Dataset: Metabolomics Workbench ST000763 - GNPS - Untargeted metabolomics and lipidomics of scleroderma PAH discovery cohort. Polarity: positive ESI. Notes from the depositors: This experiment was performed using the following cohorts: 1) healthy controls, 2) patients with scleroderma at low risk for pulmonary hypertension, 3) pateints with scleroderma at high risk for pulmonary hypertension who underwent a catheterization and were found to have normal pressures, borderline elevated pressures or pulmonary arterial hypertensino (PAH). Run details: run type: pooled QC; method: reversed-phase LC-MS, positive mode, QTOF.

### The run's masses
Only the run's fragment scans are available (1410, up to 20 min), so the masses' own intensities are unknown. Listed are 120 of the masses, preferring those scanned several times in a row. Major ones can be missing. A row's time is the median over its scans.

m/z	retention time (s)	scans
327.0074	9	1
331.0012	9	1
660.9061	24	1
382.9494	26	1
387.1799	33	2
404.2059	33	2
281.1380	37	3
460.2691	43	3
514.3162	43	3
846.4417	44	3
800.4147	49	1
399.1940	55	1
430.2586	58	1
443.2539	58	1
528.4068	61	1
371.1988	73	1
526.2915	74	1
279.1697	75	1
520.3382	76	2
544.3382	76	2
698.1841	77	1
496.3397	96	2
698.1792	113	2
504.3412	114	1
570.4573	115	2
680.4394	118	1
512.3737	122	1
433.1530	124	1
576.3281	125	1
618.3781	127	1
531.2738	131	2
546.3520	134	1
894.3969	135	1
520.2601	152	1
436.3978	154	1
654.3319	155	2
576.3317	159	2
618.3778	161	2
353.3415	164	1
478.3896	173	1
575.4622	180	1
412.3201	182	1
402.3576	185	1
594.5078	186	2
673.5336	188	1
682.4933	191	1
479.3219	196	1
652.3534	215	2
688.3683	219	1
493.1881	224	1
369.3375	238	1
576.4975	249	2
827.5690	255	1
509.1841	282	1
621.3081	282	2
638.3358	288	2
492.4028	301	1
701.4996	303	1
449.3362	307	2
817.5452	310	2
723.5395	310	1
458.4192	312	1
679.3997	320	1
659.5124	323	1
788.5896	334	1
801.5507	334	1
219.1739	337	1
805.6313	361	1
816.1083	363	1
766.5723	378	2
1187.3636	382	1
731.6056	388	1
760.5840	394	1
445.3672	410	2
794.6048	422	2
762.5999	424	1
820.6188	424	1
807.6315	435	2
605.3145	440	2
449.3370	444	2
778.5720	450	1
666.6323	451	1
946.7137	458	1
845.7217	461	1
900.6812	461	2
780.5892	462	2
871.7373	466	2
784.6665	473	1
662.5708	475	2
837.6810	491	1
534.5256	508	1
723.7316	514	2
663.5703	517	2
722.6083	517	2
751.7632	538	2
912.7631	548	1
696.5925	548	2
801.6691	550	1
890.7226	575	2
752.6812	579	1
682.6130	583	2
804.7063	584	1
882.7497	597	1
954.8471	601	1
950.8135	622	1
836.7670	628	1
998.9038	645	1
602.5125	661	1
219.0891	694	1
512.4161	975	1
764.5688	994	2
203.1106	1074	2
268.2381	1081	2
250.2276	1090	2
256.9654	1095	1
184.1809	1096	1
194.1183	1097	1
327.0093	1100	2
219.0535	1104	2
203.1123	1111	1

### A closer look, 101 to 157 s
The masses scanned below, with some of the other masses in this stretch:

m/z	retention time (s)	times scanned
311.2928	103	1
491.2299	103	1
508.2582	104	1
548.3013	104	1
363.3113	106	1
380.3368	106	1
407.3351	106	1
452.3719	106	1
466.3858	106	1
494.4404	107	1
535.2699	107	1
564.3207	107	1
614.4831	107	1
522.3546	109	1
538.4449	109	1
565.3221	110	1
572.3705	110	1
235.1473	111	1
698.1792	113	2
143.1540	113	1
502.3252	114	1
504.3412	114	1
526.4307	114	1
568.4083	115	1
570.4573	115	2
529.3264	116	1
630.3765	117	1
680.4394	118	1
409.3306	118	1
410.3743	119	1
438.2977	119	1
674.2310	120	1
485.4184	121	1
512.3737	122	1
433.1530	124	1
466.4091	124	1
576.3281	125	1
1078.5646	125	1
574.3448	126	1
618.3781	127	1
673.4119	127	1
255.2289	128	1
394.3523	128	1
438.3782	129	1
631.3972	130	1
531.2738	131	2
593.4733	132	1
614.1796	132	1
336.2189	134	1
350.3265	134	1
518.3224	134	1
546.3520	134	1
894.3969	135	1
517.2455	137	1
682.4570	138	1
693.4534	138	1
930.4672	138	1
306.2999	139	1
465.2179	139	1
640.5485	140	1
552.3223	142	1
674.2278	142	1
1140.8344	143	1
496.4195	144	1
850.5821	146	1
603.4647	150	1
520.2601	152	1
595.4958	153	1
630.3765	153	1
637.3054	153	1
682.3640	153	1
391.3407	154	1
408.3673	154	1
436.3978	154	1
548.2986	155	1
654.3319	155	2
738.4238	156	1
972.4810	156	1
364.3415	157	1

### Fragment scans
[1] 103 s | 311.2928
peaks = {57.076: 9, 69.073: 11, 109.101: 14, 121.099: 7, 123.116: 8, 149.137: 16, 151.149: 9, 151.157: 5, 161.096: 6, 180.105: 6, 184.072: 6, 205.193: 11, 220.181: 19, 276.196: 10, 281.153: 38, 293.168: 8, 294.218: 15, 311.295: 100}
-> Best ion formula, uncertain: C20H39O2+. This scan alone may not settle the call.

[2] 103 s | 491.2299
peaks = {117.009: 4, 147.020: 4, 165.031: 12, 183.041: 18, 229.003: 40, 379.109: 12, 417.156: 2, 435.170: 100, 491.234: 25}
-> Best ion formula, uncertain: C23H41O7P2+. Estimated probability 0.59. Class: Benzene and substituted derivatives.
Peak formulas, by exact mass:
m/z 491.234 C23H41O7P2+ (precursor)
m/z 435.170 C19H33O7P2+ (loss of C4H8)
m/z 379.109 C15H25O7P2+
m/z 229.003 C5H11O6P2+
m/z 165.031 C5H10O4P+
m/z 147.020 C5H8O3P+

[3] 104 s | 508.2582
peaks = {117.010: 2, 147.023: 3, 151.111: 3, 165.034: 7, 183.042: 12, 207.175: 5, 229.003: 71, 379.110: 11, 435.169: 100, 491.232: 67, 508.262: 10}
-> Best ion formula, uncertain: C23H44NO7P2+. Estimated probability 0.57.
Peak formulas, by exact mass:
m/z 508.262 C23H44NO7P2+ (precursor)
m/z 491.232 C23H41O7P2+ (loss of NH3)
m/z 435.169 C19H33O7P2+ (loss of C4H11N)
m/z 379.110 C15H25O7P2+
m/z 229.003 C5H11O6P2+
m/z 207.175 C14H23O+

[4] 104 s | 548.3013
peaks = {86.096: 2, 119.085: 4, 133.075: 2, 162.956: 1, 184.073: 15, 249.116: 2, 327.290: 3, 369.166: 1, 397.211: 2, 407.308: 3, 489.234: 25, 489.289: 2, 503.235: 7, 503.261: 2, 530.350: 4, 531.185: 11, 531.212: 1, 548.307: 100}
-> By mass alone: 119.085 C9H11+, 86.096 C5H12N+.

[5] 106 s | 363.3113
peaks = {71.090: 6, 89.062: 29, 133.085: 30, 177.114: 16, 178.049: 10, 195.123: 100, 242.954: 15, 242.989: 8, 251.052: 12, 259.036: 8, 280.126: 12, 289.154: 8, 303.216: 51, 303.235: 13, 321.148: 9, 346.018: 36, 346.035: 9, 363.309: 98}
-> The ion is C20H43O5+. This scan alone may not settle the call.

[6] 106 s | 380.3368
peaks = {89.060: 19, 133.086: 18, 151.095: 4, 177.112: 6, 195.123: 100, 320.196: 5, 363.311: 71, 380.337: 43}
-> Likely 3,6,9,12-Tetraoxatetracosan-1-ol, CCCCCCCCCCCCOCCOCCOCCOCCO or a close isomer (C20H42O5, [M+NH4]+). Estimated probability 0.79. Class: Organooxygen compounds.
Peak formulas, by exact mass:
m/z 380.337 C20H46NO5+ (precursor)
m/z 363.311 C20H43O5+ (loss of NH3)
m/z 195.123 C8H19O5+

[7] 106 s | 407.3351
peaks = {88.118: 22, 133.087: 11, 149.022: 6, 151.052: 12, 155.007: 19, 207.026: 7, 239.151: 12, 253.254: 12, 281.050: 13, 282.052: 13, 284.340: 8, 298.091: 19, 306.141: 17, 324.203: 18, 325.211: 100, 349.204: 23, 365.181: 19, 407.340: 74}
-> The ion is C22H47O6+. This scan alone may not settle the call.

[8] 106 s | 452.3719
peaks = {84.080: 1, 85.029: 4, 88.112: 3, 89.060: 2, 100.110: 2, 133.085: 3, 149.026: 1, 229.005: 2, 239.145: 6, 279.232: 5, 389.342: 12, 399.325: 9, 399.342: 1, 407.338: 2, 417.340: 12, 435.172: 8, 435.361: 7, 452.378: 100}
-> Best ion formula, uncertain: C27H50NO4+. Estimated probability 0.55.
Candidates for C27H46O4 [M+NH4]+, with the chance of each:
0.16 CC(C)CCCC(C)C1CCC2C(CC(=O)O)C(C3(C)CCC(O)CC3=O)CCC12C
0.09 CC(C)CCCC(C)C1CCC2C3CC(=O)OC(C)(CCCCC(=O)O)C3CCC12C
0.04 CCCC1(O)CC2CC(O)CCC2(C)C2CCC3(C)C(C(C)CCC(=O)O)CCC3C21
0.03 CC(CCCC(C)(C)O)C1CCC2C3C(=O)CC4C(O)C(O)CCC4(C)C3CCC12C
0.68 other
Peak formulas, by exact mass:
m/z 452.378 C27H50NO4+ (precursor)
m/z 417.340 C27H45O3+ (loss of H2O + NH3)
m/z 407.338 C25H45NO3+•
m/z 399.325 C27H43O2+ (loss of 2 H2O + NH3)
m/z 389.342 C26H45O2+ (loss of CH5NO2)
m/z 279.232 C18H31O2+
m/z 239.145 C17H19O+
m/z 88.112 C5H14N+
m/z 85.029 C4H5O2+

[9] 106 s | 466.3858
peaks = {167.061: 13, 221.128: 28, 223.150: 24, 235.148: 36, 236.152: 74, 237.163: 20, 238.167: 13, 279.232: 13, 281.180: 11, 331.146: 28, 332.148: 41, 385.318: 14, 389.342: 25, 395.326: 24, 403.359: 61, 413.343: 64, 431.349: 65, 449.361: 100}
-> Best ion formula, uncertain: C28H52NO4+. Estimated probability 0.76.
Candidates for C28H48O4 [M+NH4]+, with the chance of each:
0.21 CC(C)CCCC(C)C1CCC2C(CC(=O)O)C(C3(C)CCC(O)CC3=O)CCC2(C)C1
0.03 CC=CCC1C(CC)C=CC(CCCCCCCC(=O)O)C1CCCCCCCC(=O)O
0.76 other
Peak formulas, by exact mass:
m/z 449.361 C28H49O4+ (loss of NH3)
m/z 413.343 C28H45O2+ (loss of 2 H2O + NH3)
m/z 403.359 C27H47O2+ (loss of CH5NO2)
m/z 389.342 C26H45O2+ (loss of C2H7NO2)
m/z 279.232 C18H31O2+
m/z 237.163 C18H21+
m/z 235.148 C18H19+
m/z 223.150 C17H19+

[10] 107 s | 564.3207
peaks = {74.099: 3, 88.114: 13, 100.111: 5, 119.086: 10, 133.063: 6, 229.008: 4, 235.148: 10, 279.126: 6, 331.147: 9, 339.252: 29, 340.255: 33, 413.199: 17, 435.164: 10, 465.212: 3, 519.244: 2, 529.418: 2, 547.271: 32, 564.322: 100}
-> By mass alone: 119.086 C9H11+, 100.111 C6H14N+.

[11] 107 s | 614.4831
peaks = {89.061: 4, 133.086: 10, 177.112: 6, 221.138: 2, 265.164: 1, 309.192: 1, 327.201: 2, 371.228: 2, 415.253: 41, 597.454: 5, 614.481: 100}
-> C31H68NO10+; most likely C31H64O10 as [M+NH4]+. No structure assigned. Estimated probability 0.85.
Candidates for C31H64O10 [M+NH4]+, with the chance of each:
0.05 CCCCCCCCCCCCCOCCOCCOCCOCCOCCOCCOCCOCCOCCO
0.05 CCCCCCCC(CCCCC)OCCOCCOCCOCCOCCOCCOCCOCCOCCO
0.03 CCCCCCCCCCCC(C)OCCOCCOCCOCCOCCOCCOCCOCCOCCO (in silico)
0.87 other
Peak formulas, by exact mass:
m/z 614.481 C31H68NO10+ (precursor)
m/z 415.253 C18H39O10+
m/z 371.228 C16H35O9+
m/z 327.201 C14H31O8+
m/z 221.138 C10H21O5+
m/z 177.112 C8H17O4+
m/z 133.086 C6H13O3+
m/z 89.061 C4H9O2+

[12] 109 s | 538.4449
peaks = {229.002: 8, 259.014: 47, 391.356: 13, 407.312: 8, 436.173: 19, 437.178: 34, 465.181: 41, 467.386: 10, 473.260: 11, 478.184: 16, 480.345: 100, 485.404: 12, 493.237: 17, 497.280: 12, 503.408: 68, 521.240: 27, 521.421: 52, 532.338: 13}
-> C32H60NO5+; most likely C32H56O5 as [M+NH4]+. No structure assigned. Much of the strong signal is not assigned to this ion.

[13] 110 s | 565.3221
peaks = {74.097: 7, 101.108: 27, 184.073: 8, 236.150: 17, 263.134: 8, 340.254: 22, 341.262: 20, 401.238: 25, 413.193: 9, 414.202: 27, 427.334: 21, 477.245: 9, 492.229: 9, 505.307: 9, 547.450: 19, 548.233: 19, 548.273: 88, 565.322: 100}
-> By mass alone: 101.108 C5H13N2+, 74.097 C4H12N+.

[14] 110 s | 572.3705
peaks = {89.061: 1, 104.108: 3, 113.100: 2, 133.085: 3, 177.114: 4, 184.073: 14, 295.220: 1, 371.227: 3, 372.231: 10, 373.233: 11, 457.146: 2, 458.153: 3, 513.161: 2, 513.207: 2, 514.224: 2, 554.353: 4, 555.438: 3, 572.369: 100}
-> The ion is C30H55NO7P+. This scan alone may not settle the call.

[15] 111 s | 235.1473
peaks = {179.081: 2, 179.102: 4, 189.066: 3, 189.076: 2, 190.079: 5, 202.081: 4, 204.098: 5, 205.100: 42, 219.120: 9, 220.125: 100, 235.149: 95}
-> Best ion formula, uncertain: C18H19+. May be an in-source fragment. Estimated probability 0.78.
Peak formulas, by exact mass:
m/z 235.149 C18H19+ (precursor)
m/z 220.125 C17H16+•

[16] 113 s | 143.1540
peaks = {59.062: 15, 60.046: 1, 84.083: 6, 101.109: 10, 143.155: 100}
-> C8H19N2+; most likely C8H18N2 as [M+H]+. No structure assigned.

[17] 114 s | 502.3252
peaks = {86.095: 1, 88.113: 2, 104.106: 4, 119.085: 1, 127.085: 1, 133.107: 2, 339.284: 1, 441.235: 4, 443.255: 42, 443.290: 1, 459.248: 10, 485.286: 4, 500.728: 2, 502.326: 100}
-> Probably LPC O-16:1, C24H50NO6P, as [M+Na]+. Estimated probability 0.82.
Peak formulas, by exact mass:
m/z 502.326 C24H50NNaO6P+ (precursor)
m/z 443.255 C21H41NaO6P+ (loss of C3H9N)

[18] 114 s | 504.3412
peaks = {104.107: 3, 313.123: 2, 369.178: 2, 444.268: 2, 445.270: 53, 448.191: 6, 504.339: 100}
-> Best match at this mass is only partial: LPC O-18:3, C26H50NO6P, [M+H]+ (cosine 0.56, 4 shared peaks). Tentative formulas, best first: C24H52NNaO6P+ 0.71. The first would be C24H52NO6P as [M+Na]+. If C24H52NNaO6P+: assigned ions: 445.270 C21H43NaO6P+, 104.107 C5H14NO+. Mass differences fit C3H9N to 445.270.

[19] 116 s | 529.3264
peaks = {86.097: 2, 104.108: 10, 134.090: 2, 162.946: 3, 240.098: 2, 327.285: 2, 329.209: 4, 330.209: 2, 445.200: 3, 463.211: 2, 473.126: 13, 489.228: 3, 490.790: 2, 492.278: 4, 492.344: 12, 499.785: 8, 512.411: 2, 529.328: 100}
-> By mass alone: 104.108 C5H14NO+, 86.097 C5H12N+. Often a marker: 104.108 (choline); isomers are possible.

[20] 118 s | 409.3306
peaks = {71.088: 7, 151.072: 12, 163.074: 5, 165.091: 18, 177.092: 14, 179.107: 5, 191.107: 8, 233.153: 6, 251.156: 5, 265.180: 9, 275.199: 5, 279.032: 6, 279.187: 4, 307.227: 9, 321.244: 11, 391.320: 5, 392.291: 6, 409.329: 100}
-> Best ion formula, uncertain: C25H45O4+.

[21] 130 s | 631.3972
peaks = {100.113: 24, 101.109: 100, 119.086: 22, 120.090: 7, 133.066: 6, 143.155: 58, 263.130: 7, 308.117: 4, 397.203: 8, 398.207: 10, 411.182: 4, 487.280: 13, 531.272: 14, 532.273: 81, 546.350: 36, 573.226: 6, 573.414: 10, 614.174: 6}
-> By mass alone: 143.155 C8H19N2+, 119.086 C9H11+, 101.109 C5H13N2+, 100.113 C6H14N+.

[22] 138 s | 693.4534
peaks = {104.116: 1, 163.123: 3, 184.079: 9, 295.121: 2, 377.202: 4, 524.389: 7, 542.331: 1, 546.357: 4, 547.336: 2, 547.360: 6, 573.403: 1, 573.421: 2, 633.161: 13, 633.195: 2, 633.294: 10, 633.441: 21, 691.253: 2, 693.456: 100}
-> Best ion formula, uncertain: C34H70KO11+. This ion alone may not settle the call.

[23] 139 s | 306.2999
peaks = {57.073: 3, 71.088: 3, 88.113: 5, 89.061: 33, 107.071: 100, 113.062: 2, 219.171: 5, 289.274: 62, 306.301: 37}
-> C17H40NO3+; most likely C17H36O3 as [M+NH4]+. No structure assigned. Estimated probability 0.95.
Candidates for C17H36O3 [M+NH4]+, with the chance of each:
0.44 2-(2-tridecoxyethoxy)ethanol, CCCCCCCCCCCCCOCCOCCO
0.03 2-[2-(11-methyldodecoxy)ethoxy]ethanol, CC(C)CCCCCCCCCCOCCOCCO
0.53 other
Peak formulas, by exact mass:
m/z 306.301 C17H40NO3+ (precursor)
m/z 289.274 C17H37O3+ (loss of NH3)
m/z 107.071 C4H11O3+

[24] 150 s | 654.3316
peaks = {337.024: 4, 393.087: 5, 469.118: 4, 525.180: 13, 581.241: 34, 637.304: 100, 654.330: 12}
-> [M+NH4]+ of C33H50O8P2; best candidate, uncertain: CC(C)(C)c1ccc(OP2(=O)OCC3(CO2)COP(=O)(Oc2ccc(C(C)(C)C)cc2C(C)(C)C)OC3)c(C(C)(C)C)c1. Estimated probability 0.63.
Candidates for C33H50O8P2 [M+NH4]+, with the chance of each:
0.63 CC(C)(C)c1ccc(OP2(=O)OCC3(CO2)COP(=O)(Oc2ccc(C(C)(C)C)cc2C(C)(C)C)OC3)c(C(C)(C)C)c1
0.37 other
Peak formulas, by exact mass:
m/z 654.330 C33H54NO8P2+ (precursor)
m/z 637.304 C33H51O8P2+ (loss of NH3)
m/z 581.241 C29H43O8P2+ (loss of C4H11N)
m/z 525.180 C25H35O8P2+
m/z 393.087 C15H23O8P2+
m/z 337.024 C11H15O8P2+

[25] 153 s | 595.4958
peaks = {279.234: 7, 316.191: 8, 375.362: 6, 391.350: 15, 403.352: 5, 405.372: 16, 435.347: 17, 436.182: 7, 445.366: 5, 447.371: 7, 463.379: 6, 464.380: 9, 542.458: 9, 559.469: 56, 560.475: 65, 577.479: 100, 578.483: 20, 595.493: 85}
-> Best ion formula, uncertain: C36H67O6+. This scan alone may not settle the call.

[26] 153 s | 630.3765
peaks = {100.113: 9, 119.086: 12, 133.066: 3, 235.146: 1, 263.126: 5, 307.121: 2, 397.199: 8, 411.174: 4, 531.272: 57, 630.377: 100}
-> By mass alone: 119.086 C9H11+, 100.113 C6H14N+.

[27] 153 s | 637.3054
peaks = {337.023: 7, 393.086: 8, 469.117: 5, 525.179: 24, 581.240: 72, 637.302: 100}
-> Appears at about the same time as scan 24, and the two masses fit one molecule, C33H50O8P2, as [M+NH4]+ there and [M+H]+ here. The ion is then C33H51O8P2+.

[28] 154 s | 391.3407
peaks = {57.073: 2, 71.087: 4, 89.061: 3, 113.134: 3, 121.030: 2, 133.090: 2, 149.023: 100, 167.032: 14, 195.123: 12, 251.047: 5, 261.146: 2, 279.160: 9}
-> The ion is C22H47O5+. This scan alone may not settle the call.

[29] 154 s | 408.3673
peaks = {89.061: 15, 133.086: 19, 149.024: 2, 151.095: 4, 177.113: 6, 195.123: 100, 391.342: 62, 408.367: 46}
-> Tentatively 2-[2-[2-(2-tetradecoxyethoxy)ethoxy]ethoxy]ethanol, CCCCCCCCCCCCCCOCCOCCOCCOCCO or a related isomer (C22H46O5, [M+NH4]+). Estimated probability 0.51. Class: Organooxygen compounds.
Peak formulas, by exact mass:
m/z 408.367 C22H50NO5+ (precursor)
m/z 391.342 C22H47O5+ (loss of NH3)
m/z 195.123 C8H19O5+

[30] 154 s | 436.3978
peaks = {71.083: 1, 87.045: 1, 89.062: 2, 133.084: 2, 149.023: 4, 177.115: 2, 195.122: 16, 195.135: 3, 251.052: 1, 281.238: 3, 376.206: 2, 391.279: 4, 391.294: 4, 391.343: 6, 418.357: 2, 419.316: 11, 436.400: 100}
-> Best ion formula, uncertain: C24H54NO5+. This scan alone may not settle the call.

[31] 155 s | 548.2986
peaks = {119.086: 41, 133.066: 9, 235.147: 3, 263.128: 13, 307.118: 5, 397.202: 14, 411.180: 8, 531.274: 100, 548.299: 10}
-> C33H42NO6+; most likely C33H38O6 as [M+NH4]+. No structure assigned. Estimated probability 0.90.
Peak formulas, by exact mass:
m/z 548.299 C33H42NO6+ (precursor)
m/z 531.274 C33H39O6+ (loss of NH3)
m/z 411.180 C24H27O6+
m/z 397.202 C24H29O5+
m/z 307.118 C16H19O6+
m/z 263.128 C15H19O4+
m/z 133.066 C9H9O+
m/z 119.086 C9H11+

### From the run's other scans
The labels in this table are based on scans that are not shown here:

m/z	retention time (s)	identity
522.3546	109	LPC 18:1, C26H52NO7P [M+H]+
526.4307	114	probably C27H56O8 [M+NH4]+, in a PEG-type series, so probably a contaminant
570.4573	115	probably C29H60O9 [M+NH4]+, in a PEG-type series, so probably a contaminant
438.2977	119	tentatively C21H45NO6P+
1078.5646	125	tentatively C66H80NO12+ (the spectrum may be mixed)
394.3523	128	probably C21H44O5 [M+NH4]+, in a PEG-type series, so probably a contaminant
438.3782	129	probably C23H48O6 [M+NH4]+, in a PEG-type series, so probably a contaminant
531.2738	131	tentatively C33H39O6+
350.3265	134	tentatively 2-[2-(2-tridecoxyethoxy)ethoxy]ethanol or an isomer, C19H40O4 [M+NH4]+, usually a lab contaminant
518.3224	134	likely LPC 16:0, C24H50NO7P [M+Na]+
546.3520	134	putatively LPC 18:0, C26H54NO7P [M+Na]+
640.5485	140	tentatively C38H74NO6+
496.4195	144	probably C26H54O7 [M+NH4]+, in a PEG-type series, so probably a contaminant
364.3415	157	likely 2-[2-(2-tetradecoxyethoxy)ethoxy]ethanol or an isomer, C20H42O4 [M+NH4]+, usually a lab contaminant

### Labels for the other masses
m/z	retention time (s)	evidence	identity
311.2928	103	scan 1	tentatively C20H39O2+
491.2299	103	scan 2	tentatively C23H41O7P2+
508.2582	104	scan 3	tentatively C23H44NO7P2+
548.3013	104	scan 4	not assigned
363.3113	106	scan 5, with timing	probably [M+H]+ of the molecule that gives 380.3368 (likely 3,6,9,12-Tetraoxatetracosan-1-ol or an isomer), usually a lab contaminant
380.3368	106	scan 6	likely 3,6,9,12-Tetraoxatetracosan-1-ol or an isomer, C20H42O5 [M+NH4]+, usually a lab contaminant
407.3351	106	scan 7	probably C22H47O6+
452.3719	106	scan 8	tentatively C27H50NO4+
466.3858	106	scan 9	tentatively C28H52NO4+
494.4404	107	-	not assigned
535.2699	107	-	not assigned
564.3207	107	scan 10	not assigned
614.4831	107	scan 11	probably C31H64O10 [M+NH4]+, in a PEG-type series, so probably a contaminant
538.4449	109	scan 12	probably C32H56O5 [M+NH4]+ (the spectrum may be mixed)
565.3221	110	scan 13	not assigned
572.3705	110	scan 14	probably C30H55NO7P+
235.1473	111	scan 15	tentatively C18H19+
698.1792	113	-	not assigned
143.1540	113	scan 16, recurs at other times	probably C8H18N2 [M+H]+ (perhaps background, or a peak's tail)
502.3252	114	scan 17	likely LPC O-16:1, C24H50NO6P [M+Na]+
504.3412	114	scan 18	not assigned
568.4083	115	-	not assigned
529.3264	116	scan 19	not assigned
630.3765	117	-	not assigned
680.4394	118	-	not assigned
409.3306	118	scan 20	tentatively C25H45O4+
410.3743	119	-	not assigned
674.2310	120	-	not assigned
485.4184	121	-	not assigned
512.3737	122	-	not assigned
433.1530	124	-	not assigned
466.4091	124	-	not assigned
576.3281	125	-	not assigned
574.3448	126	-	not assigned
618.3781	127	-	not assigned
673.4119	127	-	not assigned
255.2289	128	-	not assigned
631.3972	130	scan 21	not assigned
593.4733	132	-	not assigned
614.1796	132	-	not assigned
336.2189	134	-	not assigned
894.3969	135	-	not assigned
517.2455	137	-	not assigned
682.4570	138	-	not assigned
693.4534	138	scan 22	tentatively C34H70KO11+
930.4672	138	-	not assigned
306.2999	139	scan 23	probably C17H36O3 [M+NH4]+, in a PEG-type series, so probably a contaminant
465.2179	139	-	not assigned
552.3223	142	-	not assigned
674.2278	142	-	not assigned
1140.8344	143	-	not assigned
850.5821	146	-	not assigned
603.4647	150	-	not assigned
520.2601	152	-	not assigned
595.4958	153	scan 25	tentatively C36H67O6+
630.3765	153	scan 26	not assigned
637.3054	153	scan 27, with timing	probably [M+H]+ of the molecule that gives 654.3319 (C33H50O8P2), usually a lab contaminant
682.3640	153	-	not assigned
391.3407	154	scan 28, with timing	probably [M+H]+ of the molecule that gives 408.3673 (C22H46O5), usually a lab contaminant
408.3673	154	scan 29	tentatively 2-[2-[2-(2-tetradecoxyethoxy)ethoxy]ethoxy]ethanol or an isomer, C22H46O5 [M+NH4]+, usually a lab contaminant
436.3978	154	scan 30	tentatively C24H54NO5+
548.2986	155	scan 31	probably C33H38O6 [M+NH4]+
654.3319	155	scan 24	tentatively CC(C)(C)c1ccc(OP2(=O)OCC3(CO2)COP(=O)(Oc2ccc(C(C)(C)C)cc2C(C)(C)C)OC3)c(C(C)(C)C)c1, C33H50O8P2 [M+NH4]+, usually a lab contaminant
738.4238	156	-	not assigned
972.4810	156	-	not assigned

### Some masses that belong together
- At 106 s, 2 masses probably come from one molecule, likely 3,6,9,12-Tetraoxatetracosan-1-ol or an isomer (C20H42O5), usually a lab contaminant: 380.3368 [M+NH4]+ and 363.3113 [M+H]+.
- At 154 s, 2 masses probably come from one molecule, tentatively 2-[2-[2-(2-tetradecoxyethoxy)ethoxy]ethoxy]ethanol or an isomer (C22H46O5), usually a lab contaminant: 408.3673 [M+NH4]+ and 391.3407 [M+H]+.
- At 155 s, 2 masses probably come from one molecule, tentatively CC(C)(C)c1ccc(OP2(=O)OCC3(CO2)COP(=O)(Oc2ccc(C(C)(C)C)cc2C(C)(C)C)OC3)c(C(C)(C)C)c1 (C33H50O8P2), usually a lab contaminant: 654.3319 [M+NH4]+ and 637.3054 [M+H]+.